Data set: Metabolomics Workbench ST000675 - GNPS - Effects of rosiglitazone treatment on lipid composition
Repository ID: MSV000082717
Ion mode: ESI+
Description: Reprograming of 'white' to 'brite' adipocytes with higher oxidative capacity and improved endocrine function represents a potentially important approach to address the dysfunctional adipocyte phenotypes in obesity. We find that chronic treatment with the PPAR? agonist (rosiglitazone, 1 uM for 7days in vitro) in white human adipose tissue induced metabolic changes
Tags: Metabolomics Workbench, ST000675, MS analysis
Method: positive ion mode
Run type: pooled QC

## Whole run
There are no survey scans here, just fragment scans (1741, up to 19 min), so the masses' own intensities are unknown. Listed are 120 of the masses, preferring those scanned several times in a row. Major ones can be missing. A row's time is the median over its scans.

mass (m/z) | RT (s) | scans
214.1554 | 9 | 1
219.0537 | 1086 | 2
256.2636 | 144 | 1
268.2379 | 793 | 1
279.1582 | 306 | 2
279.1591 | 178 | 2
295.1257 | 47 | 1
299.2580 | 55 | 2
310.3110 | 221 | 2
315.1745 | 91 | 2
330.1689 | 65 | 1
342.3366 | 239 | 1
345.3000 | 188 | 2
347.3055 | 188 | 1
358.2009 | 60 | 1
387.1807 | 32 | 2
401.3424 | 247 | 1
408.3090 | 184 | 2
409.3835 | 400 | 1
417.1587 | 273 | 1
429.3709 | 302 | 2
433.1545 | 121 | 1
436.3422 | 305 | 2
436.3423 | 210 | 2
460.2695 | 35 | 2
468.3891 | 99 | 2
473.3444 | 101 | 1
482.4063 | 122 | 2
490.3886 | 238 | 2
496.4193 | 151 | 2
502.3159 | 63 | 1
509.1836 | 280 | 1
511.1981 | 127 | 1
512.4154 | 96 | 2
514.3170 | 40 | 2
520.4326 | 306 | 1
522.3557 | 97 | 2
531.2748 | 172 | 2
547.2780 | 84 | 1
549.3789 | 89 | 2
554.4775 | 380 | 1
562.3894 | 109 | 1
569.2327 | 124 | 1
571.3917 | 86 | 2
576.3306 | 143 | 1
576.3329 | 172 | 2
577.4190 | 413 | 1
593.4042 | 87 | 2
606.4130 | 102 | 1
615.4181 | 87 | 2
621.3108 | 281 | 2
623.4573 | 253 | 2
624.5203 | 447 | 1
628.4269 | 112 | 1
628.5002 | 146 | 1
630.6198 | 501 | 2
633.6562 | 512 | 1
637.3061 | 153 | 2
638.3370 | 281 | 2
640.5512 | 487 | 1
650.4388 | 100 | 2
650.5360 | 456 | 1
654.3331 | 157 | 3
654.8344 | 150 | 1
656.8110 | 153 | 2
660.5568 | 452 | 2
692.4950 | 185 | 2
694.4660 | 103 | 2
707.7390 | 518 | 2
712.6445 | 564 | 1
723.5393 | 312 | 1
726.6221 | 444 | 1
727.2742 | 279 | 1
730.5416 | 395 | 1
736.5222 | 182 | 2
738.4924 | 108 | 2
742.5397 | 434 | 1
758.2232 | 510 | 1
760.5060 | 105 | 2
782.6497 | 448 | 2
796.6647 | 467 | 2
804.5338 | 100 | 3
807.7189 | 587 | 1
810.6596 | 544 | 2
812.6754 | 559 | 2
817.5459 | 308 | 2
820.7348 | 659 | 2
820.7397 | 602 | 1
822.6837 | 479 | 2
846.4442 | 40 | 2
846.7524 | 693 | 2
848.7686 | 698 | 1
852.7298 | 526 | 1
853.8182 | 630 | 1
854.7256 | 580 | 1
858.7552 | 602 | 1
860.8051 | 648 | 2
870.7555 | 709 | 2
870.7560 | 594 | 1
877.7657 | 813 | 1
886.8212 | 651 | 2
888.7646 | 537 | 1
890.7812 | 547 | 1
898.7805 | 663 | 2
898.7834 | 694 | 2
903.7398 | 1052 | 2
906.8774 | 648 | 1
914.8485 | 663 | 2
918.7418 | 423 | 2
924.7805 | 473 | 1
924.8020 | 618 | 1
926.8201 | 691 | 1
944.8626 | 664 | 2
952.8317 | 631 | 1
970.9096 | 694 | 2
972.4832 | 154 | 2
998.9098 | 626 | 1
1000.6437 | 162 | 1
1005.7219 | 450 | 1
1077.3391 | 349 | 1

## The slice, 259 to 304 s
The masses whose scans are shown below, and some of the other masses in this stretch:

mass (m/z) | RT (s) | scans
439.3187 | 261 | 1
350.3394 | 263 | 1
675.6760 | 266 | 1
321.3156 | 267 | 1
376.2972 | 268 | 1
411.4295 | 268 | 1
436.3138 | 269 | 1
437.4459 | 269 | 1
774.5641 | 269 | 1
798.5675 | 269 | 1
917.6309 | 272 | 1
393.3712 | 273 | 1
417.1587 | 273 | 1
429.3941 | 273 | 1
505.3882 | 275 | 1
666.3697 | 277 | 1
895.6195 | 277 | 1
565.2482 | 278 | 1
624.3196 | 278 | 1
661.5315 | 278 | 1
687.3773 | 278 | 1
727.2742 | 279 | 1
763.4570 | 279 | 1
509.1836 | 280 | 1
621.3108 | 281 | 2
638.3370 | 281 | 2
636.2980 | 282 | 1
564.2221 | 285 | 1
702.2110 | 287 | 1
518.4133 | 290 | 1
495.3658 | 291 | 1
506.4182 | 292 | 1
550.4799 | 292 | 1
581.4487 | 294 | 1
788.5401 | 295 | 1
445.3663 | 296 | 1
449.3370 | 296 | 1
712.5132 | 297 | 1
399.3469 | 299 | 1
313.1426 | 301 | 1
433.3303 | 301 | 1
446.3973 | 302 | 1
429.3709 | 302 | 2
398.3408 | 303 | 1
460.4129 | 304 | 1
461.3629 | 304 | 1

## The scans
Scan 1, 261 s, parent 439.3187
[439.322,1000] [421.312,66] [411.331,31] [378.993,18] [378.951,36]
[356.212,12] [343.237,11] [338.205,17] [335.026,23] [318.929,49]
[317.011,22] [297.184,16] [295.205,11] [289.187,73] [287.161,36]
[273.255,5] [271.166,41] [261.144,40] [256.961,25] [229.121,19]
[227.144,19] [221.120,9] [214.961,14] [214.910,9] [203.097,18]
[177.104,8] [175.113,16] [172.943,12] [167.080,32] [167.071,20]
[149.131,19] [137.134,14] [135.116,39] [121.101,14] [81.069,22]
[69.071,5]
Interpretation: Ion formula probably C29H43O3+. A better scan would help confirm this.

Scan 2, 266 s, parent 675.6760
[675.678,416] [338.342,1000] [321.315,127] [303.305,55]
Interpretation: Ion formula C44H87N2O2+; adduct and structure open. Class: Fatty Acyls.
Assigned peaks: 675.678: C44H87N2O2+ precursor; 338.342: C22H44NO+; 321.315: C22H41O+; 303.305: C22H39+

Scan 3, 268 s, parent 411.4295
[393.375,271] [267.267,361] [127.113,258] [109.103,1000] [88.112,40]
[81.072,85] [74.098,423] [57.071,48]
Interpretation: Ion formula probably C26H55N2O+.
Assigned peaks: 267.267: C18H35O+; 127.113: C8H15O+; 109.103: C8H13+; 74.098: C4H12N+

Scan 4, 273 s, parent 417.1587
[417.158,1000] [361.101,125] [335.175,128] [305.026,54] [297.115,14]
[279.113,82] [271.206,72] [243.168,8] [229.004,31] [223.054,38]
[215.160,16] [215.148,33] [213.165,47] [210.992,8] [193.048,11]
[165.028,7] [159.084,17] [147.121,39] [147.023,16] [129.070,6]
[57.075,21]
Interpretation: Ion formula C19H31O6P2+; adduct and structure open. A better scan would help confirm this.

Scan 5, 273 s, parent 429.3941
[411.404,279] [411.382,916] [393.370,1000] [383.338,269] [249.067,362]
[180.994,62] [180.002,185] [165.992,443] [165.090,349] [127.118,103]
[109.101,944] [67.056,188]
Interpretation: Ion formula probably C26H53O4+. Another ion of the same compound would help confirm this.

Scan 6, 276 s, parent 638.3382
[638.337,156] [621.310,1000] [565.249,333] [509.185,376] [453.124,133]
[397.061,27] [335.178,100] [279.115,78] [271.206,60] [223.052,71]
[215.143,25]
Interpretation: Ion formula probably C33H54NO7P2+.
Assigned peaks: 638.337: C33H54NO7P2+ precursor; 621.310: C33H51O7P2+; 565.249: C29H43O7P2+; 509.185: C25H35O7P2+; 453.124: C21H27O7P2+; 279.115: C15H20O3P+; 271.206: C19H27O+; 223.052: C11H12O3P+
Chance of each structure for C33H50O7P2 [M+NH4]+: CC(C)(C)c1ccc(OP2OCC3(CO2)COP(=O)(Oc2ccc(C(C)(C)C)cc2C(C)(C)C)OC3)c(C(C)(C)C)c1 0.38; none of these 0.62

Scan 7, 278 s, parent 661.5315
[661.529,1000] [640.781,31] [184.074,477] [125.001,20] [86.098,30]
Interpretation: Ion C36H74N2O6P+, likely [M+H]+ of C36H73N2O6P; structure open. Class: Sphingolipids.
Assigned peaks: 661.529: C36H74N2O6P+ precursor; 184.074: C5H15NO4P+; 125.001: C2H6O4P+

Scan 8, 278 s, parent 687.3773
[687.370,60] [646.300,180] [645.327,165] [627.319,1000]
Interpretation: Ranked ion formulas (unconfirmed): C38H55O11+, score 0.08.

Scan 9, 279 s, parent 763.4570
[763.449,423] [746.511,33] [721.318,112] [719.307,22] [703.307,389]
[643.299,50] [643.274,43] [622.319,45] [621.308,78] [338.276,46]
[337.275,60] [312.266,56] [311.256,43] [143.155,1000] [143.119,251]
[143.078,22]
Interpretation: Small ions: 143.155 C8H19N2+, 143.119 C7H15N2O+.

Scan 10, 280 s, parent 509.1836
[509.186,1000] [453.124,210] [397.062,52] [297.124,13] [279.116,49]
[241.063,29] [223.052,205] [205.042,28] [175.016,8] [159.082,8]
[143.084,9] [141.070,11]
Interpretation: Reads as metal adduct ion.

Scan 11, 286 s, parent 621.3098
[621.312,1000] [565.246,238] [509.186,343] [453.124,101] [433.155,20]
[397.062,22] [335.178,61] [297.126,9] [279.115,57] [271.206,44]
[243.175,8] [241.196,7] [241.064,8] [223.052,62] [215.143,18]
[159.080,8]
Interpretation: Ion C33H51O7P2+, likely [M+H]+ of C33H50O7P2; structure open. Class: Benzene and substituted derivatives.
Assigned peaks: 621.312: C33H51O7P2+ precursor; 565.246: C29H43O7P2+; 509.186: C25H35O7P2+; 453.124: C21H27O7P2+; 433.155: C19H31O7P2+; 397.062: C17H19O7P2+; 279.115: C15H20O3P+; 271.206: C19H27O+; 223.052: C11H12O3P+; 215.143: C15H19O+

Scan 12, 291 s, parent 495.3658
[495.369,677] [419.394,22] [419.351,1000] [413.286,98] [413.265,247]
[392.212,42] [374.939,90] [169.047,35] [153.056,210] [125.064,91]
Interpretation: Small ions: 153.056 C8H9O3+. Ranked ion formulas (unconfirmed): C27H52NaO6+, score 0.08.

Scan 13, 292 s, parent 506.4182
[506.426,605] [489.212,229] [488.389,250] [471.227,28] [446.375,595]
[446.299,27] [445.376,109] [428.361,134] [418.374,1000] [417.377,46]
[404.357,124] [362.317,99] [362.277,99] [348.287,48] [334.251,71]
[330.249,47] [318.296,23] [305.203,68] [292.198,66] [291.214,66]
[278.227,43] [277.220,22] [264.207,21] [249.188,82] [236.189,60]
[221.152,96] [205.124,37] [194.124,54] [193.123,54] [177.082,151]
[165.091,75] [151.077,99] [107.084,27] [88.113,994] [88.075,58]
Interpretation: Small ions: 151.077 C9H11O2+, 88.113 C5H14N+, 88.075 C4H10NO+.

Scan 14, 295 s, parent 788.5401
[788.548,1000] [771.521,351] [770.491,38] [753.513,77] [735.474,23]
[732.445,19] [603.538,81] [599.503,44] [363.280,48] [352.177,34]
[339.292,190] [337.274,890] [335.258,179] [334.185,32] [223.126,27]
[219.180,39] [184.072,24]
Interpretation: Ion C42H79NO10P+, likely [M+NH4]+ of C42H75O10P; structure open.
Assigned peaks: 788.548: C42H79NO10P+ precursor; 771.521: C42H76O10P+; 753.513: C42H74O9P+; 603.538: C39H71O4+; 599.503: C39H67O4+; 339.292: C21H39O3+; 337.274: C21H37O3+; 335.258: C21H35O3+

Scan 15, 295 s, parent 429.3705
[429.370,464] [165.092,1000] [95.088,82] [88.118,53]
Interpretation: Ion formula probably C29H49O2+. A better scan would help confirm this.
Assigned peaks: 429.370: C29H49O2+ precursor; 165.092: C10H13O2+

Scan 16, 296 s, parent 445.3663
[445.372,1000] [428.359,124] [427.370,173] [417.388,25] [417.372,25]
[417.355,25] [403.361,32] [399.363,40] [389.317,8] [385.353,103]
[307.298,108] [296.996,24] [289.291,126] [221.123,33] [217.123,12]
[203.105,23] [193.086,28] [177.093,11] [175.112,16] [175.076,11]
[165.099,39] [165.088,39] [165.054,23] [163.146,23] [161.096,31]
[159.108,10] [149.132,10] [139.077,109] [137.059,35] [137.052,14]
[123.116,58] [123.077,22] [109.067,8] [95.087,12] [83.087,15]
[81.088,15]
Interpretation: Ion formula probably C29H49O3+. A better scan would help confirm this.

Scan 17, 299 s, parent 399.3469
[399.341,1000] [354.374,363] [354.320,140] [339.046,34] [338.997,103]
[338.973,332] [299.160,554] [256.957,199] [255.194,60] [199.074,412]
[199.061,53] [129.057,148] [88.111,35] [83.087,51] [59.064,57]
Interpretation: Ion formula probably C27H44NO+. The selected precursor is its M+1 isotope peak.

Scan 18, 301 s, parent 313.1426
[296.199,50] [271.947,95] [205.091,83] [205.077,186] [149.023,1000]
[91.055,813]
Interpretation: Likely Benzyl butyl phthalate, CCCCOC(=O)c1ccccc1C(=O)OCc1ccccc1 or a close isomer (C19H20O4, [M+H]+). Class: Benzene and substituted derivatives.
Assigned peaks: 149.023: C8H5O3+; 91.055: C7H7+
Chance of each structure for C19H20O4 [M+H]+: Benzyl butyl phthalate, CCCCOC(=O)c1ccccc1C(=O)OCc1ccccc1 0.44; none of these 0.56

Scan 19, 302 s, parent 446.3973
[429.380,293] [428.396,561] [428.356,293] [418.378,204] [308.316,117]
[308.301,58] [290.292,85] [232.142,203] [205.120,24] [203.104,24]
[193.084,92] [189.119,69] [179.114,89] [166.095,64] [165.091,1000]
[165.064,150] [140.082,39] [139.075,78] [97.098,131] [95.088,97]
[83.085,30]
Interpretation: Ion formula probably C29H52NO2+. A better scan would help confirm this.

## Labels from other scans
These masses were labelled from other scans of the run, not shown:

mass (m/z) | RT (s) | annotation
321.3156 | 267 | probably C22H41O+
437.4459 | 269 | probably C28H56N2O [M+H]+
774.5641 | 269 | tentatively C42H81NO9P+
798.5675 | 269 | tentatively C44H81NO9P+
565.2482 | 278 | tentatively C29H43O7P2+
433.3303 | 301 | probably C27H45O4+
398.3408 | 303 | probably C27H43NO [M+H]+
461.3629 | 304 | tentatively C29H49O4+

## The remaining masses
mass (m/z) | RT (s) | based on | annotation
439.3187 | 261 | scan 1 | tentatively C29H43O3+
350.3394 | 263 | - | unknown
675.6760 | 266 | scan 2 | C44H87N2O2+
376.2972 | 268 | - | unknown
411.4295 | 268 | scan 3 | tentatively C26H55N2O+
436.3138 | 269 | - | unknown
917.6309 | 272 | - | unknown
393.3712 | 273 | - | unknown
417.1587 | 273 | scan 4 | probably C19H31O6P2+
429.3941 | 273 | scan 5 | tentatively C26H53O4+
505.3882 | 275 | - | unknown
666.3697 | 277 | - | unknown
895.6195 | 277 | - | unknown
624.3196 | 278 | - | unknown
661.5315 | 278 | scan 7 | probably C36H73N2O6P [M+H]+
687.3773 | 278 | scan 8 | unknown
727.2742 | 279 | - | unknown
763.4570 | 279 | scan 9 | unknown
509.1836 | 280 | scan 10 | probably a metal adduct ion
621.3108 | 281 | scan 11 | probably C33H50O7P2 [M+H]+
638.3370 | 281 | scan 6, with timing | probably [M+NH4]+ of the molecule that gives 621.3108 (C33H50O7P2)
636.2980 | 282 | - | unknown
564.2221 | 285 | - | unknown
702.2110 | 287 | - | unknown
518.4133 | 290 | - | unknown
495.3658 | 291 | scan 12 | unknown
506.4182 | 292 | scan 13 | unknown
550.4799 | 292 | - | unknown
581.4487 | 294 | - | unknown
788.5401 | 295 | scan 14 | probably C42H75O10P [M+NH4]+
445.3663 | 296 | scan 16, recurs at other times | tentatively C29H49O3+ (perhaps background, or a peak's tail)
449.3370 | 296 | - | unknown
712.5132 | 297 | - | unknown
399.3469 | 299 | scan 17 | perhaps an isotope peak of C27H44NO+
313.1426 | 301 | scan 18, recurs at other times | likely Benzyl butyl phthalate or an isomer, C19H20O4 [M+H]+, usually a lab contaminant (perhaps background, or a peak's tail)
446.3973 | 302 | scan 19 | tentatively C29H52NO2+
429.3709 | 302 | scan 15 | tentatively C29H49O2+
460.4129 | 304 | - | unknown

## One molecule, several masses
- At 281 s, 2 masses probably come from one molecule, C33H50O7P2: 621.3108 [M+H]+ and 638.3370 [M+NH4]+.